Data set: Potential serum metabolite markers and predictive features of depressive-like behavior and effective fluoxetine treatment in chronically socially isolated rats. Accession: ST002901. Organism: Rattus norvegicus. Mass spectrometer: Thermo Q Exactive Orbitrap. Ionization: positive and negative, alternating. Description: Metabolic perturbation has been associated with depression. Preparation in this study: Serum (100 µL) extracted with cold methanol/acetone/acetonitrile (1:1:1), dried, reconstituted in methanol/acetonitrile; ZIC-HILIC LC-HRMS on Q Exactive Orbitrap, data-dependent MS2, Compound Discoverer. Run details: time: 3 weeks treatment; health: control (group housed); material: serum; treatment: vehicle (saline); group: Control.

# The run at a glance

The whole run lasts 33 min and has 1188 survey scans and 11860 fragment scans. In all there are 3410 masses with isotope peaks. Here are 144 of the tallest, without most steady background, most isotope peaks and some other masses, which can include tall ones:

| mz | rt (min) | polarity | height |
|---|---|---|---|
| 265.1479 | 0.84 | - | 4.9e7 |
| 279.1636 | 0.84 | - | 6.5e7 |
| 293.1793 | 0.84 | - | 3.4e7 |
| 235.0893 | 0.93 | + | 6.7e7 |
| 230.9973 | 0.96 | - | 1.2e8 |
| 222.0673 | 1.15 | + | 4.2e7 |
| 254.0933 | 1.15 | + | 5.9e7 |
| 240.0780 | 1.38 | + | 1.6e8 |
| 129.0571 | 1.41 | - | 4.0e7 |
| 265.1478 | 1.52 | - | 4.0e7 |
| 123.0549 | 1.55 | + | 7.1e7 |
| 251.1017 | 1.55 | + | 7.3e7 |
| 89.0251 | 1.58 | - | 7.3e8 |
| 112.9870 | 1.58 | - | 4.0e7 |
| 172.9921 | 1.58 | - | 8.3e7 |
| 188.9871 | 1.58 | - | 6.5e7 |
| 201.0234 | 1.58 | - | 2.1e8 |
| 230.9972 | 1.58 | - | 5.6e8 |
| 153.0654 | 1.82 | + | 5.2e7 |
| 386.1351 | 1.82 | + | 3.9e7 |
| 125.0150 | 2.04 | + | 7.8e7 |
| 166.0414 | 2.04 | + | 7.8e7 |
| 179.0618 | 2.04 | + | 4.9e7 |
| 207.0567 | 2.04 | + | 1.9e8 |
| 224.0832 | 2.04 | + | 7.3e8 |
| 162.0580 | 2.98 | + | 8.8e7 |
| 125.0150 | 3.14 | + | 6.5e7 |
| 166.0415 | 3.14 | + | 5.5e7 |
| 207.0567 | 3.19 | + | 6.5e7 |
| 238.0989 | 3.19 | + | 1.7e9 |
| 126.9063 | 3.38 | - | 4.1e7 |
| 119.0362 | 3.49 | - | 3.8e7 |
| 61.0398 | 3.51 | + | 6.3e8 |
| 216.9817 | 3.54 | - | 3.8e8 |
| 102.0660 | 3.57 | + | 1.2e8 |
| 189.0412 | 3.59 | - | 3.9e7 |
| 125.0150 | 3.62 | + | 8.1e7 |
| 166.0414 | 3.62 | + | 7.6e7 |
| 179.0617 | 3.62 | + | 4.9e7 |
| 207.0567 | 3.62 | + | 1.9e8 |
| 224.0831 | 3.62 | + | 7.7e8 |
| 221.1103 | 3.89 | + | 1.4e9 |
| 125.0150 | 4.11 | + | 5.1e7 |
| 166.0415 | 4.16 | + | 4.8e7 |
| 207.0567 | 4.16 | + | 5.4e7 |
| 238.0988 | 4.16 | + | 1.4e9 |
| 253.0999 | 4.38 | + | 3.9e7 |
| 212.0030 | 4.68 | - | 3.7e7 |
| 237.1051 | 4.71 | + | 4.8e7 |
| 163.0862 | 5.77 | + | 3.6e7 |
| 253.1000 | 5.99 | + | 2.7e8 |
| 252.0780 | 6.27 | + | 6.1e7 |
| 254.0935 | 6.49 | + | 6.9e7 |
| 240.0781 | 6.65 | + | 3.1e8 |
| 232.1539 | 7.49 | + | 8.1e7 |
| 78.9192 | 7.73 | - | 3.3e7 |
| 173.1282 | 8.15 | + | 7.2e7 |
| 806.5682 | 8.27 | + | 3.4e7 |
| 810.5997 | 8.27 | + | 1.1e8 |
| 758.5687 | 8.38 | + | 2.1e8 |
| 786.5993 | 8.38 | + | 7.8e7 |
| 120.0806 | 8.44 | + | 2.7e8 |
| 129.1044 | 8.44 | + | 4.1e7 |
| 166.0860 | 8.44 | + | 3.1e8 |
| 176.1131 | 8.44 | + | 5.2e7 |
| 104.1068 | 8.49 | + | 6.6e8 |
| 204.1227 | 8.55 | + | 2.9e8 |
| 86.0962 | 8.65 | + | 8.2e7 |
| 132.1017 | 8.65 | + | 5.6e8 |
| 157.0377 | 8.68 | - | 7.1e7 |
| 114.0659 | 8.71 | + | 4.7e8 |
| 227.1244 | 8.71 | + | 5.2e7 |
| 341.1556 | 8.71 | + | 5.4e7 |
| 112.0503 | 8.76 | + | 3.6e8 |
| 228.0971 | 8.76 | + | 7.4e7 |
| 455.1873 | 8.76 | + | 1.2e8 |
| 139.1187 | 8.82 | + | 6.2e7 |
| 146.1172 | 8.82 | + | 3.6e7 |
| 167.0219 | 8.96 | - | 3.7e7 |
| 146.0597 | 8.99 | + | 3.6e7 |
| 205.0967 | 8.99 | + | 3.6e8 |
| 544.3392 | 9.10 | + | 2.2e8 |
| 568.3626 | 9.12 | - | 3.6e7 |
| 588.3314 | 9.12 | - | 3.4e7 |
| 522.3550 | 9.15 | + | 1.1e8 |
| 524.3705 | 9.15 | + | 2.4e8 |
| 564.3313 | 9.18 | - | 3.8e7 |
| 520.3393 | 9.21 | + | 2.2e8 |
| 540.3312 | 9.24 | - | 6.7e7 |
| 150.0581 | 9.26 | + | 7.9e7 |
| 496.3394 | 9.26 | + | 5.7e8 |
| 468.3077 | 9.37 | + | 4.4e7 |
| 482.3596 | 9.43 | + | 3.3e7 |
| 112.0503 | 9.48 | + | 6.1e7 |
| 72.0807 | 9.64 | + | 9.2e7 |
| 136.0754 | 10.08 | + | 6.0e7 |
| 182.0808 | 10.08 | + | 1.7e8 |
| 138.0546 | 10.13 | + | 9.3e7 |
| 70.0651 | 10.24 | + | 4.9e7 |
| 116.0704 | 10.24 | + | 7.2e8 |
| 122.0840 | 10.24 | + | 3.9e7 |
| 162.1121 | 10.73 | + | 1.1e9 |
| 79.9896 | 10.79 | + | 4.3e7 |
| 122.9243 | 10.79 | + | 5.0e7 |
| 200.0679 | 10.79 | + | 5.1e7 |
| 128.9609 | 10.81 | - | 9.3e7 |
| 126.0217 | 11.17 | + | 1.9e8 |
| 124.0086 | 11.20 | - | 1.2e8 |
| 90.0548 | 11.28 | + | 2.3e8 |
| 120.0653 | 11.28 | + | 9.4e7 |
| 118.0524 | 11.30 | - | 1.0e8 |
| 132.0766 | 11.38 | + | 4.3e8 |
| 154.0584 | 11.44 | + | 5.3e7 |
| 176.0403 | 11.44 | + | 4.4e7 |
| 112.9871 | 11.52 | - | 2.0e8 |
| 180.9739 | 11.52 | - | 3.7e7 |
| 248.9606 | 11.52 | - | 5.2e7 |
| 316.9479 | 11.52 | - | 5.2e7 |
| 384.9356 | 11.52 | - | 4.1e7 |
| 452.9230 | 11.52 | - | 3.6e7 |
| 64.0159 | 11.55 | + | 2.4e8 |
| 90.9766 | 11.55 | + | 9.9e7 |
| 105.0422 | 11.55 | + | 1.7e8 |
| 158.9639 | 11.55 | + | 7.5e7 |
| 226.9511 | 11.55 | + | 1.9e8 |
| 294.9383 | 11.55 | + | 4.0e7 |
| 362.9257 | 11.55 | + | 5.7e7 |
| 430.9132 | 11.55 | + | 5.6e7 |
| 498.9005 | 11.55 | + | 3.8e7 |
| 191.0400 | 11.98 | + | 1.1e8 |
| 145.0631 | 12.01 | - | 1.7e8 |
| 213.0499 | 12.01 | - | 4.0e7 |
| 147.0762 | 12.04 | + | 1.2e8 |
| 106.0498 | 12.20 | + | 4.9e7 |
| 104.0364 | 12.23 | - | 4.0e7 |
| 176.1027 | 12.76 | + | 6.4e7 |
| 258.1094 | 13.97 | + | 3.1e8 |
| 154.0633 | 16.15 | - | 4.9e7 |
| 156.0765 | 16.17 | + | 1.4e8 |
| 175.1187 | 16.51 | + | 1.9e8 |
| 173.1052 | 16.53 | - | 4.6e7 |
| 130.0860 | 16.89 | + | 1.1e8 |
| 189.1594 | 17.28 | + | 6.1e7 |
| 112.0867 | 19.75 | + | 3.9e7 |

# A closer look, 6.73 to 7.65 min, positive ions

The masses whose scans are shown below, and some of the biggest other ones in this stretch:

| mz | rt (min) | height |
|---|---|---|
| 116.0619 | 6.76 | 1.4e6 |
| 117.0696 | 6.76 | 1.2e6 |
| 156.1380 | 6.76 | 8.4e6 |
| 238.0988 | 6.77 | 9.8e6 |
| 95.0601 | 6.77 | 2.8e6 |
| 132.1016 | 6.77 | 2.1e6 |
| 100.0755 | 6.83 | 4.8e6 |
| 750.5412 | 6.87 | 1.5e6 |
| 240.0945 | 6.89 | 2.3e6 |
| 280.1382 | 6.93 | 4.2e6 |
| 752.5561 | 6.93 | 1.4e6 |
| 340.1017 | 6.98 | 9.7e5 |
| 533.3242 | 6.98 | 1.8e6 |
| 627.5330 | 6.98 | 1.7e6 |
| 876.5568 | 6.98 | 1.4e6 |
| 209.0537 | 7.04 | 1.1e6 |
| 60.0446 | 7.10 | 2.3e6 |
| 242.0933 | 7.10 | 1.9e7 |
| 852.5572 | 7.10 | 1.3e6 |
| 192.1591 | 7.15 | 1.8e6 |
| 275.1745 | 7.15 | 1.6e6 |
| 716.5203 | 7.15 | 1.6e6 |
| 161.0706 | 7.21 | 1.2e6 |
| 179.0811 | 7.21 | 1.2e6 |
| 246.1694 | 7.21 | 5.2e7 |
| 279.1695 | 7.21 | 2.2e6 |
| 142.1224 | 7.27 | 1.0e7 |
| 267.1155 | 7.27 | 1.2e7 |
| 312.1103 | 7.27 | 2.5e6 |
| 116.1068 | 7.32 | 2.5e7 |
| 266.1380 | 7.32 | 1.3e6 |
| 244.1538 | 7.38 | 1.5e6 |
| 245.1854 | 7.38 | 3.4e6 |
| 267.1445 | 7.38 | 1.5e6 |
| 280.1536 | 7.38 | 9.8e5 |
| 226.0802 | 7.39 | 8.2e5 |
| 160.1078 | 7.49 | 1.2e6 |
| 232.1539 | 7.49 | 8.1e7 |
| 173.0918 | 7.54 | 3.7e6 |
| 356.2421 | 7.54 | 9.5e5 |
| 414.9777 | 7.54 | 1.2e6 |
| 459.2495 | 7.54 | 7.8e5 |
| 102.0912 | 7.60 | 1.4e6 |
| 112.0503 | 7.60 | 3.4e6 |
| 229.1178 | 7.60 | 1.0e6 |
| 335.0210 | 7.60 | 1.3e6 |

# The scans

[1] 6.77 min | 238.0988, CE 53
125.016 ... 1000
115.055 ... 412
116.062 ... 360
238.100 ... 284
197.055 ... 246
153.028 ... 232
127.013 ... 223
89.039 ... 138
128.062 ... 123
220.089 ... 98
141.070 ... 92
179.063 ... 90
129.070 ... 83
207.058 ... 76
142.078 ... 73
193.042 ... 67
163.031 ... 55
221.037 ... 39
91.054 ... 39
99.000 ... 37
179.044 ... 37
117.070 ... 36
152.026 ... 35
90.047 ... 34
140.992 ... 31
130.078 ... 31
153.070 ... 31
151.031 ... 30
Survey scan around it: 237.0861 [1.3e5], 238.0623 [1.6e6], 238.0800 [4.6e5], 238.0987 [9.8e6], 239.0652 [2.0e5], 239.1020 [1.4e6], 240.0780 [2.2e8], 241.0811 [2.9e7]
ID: Composition C13H17ClNO+; not identified further. Likely class: Benzene and substituted derivatives.
Annotated peaks:
  89.039: C7H5+
  115.055: C9H7+
  116.062: C9H8+•
  125.016: C7H6Cl+
  128.062: C10H8+•
  129.070: C10H9+
  141.070: C11H9+
  163.031: C10H8Cl+
  179.063: C11H12Cl+
  193.042: C11H10ClO+
  207.058: C12H12ClO+
  220.089: C13H15ClN+
  238.100: C13H17ClNO+ precursor

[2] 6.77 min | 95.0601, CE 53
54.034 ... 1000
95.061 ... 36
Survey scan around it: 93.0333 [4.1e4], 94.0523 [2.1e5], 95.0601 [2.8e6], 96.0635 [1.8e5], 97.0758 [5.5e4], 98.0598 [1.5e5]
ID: Composition C5H7N2+; not identified further.
Annotated peaks:
  54.034: C3H4N+
  95.061: C5H7N2+ precursor

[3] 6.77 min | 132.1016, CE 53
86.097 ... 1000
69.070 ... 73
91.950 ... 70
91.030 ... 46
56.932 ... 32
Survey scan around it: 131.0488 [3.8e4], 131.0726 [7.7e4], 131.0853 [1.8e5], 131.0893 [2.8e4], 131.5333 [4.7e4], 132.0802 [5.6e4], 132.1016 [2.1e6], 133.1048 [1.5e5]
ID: Ion C6H14NO2+, likely [M+H]+ of C6H13NO2; structure open.
Annotated peaks:
  69.070: C5H9+
  86.097: C5H12N+
Possible structures for C6H13NO2 [M+H]+ (probability):
  Leucine, CC(C)CC(N)C(=O)O (38%)
  Norleucine, CCCCC(N)C(=O)O (7%)
  Isoleucine, CCC(C)C(N)C(=O)O (4%)
  not listed (51%)

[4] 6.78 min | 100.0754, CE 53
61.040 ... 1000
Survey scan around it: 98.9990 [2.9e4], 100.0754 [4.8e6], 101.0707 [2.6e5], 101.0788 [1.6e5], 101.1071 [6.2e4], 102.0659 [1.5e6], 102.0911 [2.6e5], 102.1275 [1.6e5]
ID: Tentative composition C5H10NO+. Much of the strong signal is not assigned to this ion.

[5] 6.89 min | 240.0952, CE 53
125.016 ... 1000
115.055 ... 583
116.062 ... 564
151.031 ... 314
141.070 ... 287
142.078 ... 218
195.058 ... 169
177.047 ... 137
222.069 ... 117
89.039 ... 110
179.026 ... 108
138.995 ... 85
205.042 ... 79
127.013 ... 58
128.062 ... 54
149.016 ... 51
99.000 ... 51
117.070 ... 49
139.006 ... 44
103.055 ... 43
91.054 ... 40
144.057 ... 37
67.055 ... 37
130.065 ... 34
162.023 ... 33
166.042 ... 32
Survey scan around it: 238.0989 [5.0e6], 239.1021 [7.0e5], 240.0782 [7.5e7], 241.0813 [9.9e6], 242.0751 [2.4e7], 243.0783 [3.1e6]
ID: [M+H]+ of C13H16ClNO; best candidate, uncertain: Ketamine, CNC1(c2ccccc2Cl)CCCCC1=O. What was isolated is the M+2 isotope of that ion. The spectrum may be mixed.

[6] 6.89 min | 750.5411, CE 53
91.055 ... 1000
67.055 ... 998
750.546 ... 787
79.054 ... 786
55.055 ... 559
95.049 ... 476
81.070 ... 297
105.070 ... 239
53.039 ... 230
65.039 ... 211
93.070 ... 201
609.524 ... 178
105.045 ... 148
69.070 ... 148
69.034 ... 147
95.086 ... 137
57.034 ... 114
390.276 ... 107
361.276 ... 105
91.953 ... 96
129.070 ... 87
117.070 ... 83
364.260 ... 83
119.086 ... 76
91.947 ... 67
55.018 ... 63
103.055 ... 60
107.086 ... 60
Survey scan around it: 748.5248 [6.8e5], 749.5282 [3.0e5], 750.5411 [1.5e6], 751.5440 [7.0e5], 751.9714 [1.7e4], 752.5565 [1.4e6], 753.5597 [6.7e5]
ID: Tentative composition C43H77NO7P+.
Annotated peaks:
  53.039: C4H5+
  55.018: C3H3O+
  55.055: C4H7+
  57.034: C3H5O+
  65.039: C5H5+
  67.055: C5H7+
  69.034: C4H5O+
  69.070: C5H9+
  79.054: C6H7+
  81.070: C6H9+
  91.055: C7H7+
  93.070: C7H9+
  95.049: C6H7O+
  95.086: C7H11+
  103.055: C8H7+
  105.070: C8H9+
  107.086: C8H11+
  117.070: C9H9+
  119.086: C9H11+
  129.070: C10H9+
  390.276: C24H38O4+•
  750.546: C43H77NO7P+ precursor

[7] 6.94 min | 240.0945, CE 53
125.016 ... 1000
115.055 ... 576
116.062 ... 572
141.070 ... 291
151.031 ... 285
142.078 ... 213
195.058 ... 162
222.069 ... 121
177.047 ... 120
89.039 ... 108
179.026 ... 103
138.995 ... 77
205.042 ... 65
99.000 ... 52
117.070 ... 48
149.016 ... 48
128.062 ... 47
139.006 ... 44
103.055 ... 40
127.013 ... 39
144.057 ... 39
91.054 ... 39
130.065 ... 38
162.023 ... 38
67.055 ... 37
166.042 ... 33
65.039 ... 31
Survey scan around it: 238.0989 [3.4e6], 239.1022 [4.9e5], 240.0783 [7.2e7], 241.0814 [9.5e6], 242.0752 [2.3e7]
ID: No confident match or formula. The spectrum may be mixed.

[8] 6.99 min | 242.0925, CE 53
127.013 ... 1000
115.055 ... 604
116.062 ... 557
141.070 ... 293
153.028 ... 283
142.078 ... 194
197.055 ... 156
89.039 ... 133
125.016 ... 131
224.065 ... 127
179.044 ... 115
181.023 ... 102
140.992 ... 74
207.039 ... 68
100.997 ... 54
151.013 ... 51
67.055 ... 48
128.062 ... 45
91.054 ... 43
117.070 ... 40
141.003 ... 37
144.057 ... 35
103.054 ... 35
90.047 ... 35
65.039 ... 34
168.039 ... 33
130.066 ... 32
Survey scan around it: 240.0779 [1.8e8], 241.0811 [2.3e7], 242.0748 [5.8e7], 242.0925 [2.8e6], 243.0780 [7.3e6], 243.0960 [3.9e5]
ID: No annotation. The spectrum may be mixed.

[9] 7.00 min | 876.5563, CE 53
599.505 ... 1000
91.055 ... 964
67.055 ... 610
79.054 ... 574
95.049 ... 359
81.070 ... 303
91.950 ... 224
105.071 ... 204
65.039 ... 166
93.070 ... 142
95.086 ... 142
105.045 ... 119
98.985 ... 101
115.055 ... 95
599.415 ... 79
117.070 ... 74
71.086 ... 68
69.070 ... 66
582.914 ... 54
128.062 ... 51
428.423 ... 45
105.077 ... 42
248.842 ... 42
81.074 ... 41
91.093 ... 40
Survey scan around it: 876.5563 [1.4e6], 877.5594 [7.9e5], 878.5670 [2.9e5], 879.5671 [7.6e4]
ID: Tentative composition C45H83NO13P+.
Annotated peaks:
  65.039: C5H5+
  67.055: C5H7+
  69.070: C5H9+
  71.086: C5H11+
  79.054: C6H7+
  81.070: C6H9+
  91.055: C7H7+
  93.070: C7H9+
  95.049: C6H7O+
  95.086: C7H11+
  98.985: H4O4P+
  105.071: C8H9+
  115.055: C9H7+
  117.070: C9H9+
  599.505: C39H67O4+

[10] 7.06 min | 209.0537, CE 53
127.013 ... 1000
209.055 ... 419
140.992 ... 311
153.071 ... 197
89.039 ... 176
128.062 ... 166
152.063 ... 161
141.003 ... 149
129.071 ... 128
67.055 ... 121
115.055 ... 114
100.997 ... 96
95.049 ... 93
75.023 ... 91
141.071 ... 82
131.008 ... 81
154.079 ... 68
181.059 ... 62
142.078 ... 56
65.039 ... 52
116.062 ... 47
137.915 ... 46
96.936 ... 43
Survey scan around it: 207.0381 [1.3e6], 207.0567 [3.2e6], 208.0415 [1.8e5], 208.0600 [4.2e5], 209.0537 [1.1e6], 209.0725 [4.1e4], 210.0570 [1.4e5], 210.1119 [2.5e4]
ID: Composition C12H12ClO+; not identified further. What was isolated is the M+2 isotope of that ion.

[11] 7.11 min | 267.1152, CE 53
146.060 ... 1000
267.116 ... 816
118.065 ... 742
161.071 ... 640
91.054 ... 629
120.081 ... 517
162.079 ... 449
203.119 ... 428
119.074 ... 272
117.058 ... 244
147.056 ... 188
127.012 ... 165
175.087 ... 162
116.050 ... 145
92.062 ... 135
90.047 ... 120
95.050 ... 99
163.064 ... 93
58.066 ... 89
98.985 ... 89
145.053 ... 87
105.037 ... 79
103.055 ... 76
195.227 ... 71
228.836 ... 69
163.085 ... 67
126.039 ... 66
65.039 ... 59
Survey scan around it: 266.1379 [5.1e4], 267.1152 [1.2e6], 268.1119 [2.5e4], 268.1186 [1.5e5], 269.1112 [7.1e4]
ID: Ranked ion formulas (unconfirmed): C13H19N2O2S+, score 0.71. If right, neutral C13H18N2O2S, [M+H]+. If C13H19N2O2S+: fragments: 203.119 C12H15N2O+, 175.087 C10H11N2O+, 161.071 C9H9N2O+, 147.056 C8H7N2O+, 146.060 C9H8NO+, 120.081 C8H10N+, 118.065 C8H8N+, 116.050 C8H6N+, 105.037 C4H9OS+, 103.055 C8H7+, 95.050 C6H7O+, 91.054 C7H7+, 65.039 C5H5+, 58.066 C3H8N+.

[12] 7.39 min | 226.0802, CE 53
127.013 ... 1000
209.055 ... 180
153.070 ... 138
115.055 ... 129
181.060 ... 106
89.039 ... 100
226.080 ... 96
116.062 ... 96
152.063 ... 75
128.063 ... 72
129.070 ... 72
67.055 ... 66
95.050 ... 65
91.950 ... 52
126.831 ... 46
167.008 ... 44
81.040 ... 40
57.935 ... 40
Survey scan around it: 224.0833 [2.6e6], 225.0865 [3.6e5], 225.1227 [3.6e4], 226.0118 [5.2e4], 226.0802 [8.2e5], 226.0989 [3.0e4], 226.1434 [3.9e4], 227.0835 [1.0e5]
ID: Composition C12H15ClNO+; not identified further. What was isolated is the M+2 isotope of that ion.

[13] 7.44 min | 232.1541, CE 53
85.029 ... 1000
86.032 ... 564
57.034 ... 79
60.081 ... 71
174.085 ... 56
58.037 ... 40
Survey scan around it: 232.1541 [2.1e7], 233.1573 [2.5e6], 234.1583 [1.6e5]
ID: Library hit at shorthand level: CAR 4:0 | C11H21NO4 | [M+H]+.
Annotated peaks:
  57.034: C3H5O+
  60.081: C3H10N+
  85.029: C4H5O2+

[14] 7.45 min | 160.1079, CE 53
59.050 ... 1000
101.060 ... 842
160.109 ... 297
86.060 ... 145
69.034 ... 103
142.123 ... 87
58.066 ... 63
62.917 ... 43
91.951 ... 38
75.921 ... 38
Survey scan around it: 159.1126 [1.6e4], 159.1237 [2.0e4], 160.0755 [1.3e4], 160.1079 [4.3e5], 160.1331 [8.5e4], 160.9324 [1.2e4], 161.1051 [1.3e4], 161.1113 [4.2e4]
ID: Ion C6H14N3O2+, likely [M+H]+ of C6H13N3O2; structure open. Likely class: Carboxylic acids and derivatives.
Annotated peaks:
  58.066: C3H8N+
  59.050: C3H7O+
  69.034: C4H5O+
  86.060: C4H8NO+
  101.060: C5H9O2+
  160.109: C6H14N3O2+ precursor
Possible structures for C6H13N3O2 [M+H]+ (probability):
  Guanidinobutyric acid methyl ester, COC(=O)CCCNC(=N)N (49%)
  not listed (51%)

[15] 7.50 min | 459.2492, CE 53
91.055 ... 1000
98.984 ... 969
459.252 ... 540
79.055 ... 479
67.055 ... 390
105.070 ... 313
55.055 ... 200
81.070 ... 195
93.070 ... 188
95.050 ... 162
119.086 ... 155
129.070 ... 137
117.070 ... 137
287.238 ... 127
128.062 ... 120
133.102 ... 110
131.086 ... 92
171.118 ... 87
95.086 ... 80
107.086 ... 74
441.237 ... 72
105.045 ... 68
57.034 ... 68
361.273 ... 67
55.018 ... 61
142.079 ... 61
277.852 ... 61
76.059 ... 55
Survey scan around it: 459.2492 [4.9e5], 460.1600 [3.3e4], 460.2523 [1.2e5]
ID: Level 4: C23H39O7P | [M+H]+.
Annotated peaks:
  55.018: C3H3O+
  55.055: C4H7+
  57.034: C3H5O+
  67.055: C5H7+
  79.055: C6H7+
  81.070: C6H9+
  91.055: C7H7+
  93.070: C7H9+
  95.050: C6H7O+
  95.086: C7H11+
  98.984: H4O4P+
  105.070: C8H9+
  107.086: C8H11+
  117.070: C9H9+
  119.086: C9H11+
  128.062: C10H8+•
  129.070: C10H9+
  131.086: C10H11+
  133.102: C10H13+
  171.118: C13H15+
  287.238: C20H31O+
  361.273: C23H37O3+
  459.252: C23H40O7P+ precursor

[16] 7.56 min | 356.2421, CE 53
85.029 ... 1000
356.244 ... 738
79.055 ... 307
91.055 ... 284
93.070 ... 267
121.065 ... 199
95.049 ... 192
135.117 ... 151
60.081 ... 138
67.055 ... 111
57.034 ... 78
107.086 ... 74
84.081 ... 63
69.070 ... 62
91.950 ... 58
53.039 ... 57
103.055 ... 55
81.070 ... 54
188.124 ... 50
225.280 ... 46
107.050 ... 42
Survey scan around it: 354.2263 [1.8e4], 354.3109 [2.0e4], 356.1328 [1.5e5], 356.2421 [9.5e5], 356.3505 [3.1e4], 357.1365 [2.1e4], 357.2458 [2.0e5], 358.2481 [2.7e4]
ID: acylcarnitine; CAR 12:2;O; C19H33NO5; [M+H]+. The places of the oxygens and of any double bond are not determined.
Annotated peaks:
  53.039: C4H5+
  57.034: C3H5O+
  60.081: C3H10N+
  67.055: C5H7+
  69.070: C5H9+
  79.055: C6H7+
  81.070: C6H9+
  84.081: C5H10N+
  85.029: C4H5O2+
  91.055: C7H7+
  93.070: C7H9+
  95.049: C6H7O+
  103.055: C8H7+
  107.050: C7H7O+
  107.086: C8H11+
  121.065: C8H9O+
  135.117: C10H15+
  356.244: C19H34NO5+ precursor

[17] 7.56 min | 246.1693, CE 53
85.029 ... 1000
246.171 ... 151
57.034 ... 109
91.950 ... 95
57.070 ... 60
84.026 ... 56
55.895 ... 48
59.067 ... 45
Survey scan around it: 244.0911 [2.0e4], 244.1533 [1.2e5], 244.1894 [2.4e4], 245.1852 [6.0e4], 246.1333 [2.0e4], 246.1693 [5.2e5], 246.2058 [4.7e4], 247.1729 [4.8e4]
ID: Composition C12H24NO4+; not identified further.
Annotated peaks:
  57.034: C3H5O+
  57.070: C4H9+
  85.029: C4H5O2+
  246.171: C12H24NO4+ precursor

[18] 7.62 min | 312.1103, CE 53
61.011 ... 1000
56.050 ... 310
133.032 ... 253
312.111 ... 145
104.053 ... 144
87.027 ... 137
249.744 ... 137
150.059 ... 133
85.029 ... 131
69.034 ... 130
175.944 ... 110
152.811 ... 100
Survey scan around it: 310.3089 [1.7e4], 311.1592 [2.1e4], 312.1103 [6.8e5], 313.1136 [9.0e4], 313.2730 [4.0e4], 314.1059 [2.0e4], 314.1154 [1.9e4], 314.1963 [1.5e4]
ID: Ion C11H22NO7S+, likely [M+H]+ of C11H21NO7S; structure open.
Annotated peaks:
  56.050: C3H6N+
  61.011: C2H5S+
  69.034: C4H5O+
  85.029: C4H5O2+
  87.027: C4H7S+
  104.053: C4H10NS+
  133.032: C5H9O2S+
  150.059: C5H12NO2S+
  312.111: C11H22NO7S+ precursor

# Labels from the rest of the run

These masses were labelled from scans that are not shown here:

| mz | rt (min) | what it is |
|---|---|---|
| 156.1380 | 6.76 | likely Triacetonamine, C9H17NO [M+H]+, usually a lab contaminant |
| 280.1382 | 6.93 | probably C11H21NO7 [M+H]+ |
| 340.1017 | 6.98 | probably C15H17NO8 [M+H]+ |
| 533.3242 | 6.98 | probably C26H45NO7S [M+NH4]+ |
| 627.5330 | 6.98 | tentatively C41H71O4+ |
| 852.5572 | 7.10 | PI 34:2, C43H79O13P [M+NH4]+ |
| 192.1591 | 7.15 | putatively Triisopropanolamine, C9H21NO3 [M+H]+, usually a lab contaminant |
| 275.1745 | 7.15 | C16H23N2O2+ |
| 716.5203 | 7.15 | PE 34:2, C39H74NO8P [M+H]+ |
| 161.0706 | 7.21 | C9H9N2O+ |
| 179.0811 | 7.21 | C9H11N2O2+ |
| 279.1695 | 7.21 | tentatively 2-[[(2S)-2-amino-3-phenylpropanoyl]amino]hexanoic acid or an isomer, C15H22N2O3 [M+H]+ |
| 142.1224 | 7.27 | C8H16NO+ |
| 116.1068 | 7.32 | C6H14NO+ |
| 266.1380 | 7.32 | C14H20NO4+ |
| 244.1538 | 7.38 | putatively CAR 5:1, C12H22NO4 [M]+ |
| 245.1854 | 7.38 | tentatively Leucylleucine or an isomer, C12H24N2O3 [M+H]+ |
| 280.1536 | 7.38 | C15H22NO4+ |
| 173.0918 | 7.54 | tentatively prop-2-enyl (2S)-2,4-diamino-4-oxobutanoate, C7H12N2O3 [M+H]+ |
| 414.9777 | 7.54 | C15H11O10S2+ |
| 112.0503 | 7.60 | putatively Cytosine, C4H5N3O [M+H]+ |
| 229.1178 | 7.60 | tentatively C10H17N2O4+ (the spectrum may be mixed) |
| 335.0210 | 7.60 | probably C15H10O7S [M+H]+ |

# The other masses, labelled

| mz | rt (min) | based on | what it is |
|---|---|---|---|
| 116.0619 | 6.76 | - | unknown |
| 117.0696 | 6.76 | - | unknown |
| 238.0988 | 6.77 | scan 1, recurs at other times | C13H17ClNO+ (perhaps background, or a peak's tail) |
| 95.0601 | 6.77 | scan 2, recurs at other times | C5H7N2+ (perhaps background, or a peak's tail) |
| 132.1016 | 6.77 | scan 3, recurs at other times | probably C6H13NO2 [M+H]+ (perhaps background, or a peak's tail) |
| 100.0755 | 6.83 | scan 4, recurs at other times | tentatively C5H10NO+ (the spectrum may be mixed) (perhaps background, or a peak's tail) |
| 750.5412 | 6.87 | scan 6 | tentatively C43H77NO7P+ |
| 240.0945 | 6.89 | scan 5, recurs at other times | perhaps an isotope peak of C13H17ClNO+ (perhaps background, or a peak's tail) |
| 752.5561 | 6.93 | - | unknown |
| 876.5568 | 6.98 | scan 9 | tentatively C45H83NO13P+ |
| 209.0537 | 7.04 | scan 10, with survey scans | probably an isotope peak of 207.0567 |
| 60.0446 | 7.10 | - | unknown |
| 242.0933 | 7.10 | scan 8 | unknown |
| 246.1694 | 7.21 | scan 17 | C12H24NO4+ |
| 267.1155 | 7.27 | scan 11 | unknown |
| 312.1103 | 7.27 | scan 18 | probably C11H21NO7S [M+H]+ |
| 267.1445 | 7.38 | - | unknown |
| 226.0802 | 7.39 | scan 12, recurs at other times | perhaps an isotope peak of C12H15ClNO+ (perhaps background, or a peak's tail) |
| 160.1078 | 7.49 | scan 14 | probably C6H13N3O2 [M+H]+ |
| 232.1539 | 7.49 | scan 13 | putatively CAR 4:0, C11H21NO4 [M+H]+ |
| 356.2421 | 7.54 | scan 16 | CAR 12:2;O, C19H33NO5 [M+H]+ |
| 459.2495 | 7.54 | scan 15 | probably C23H39O7P [M+H]+ |
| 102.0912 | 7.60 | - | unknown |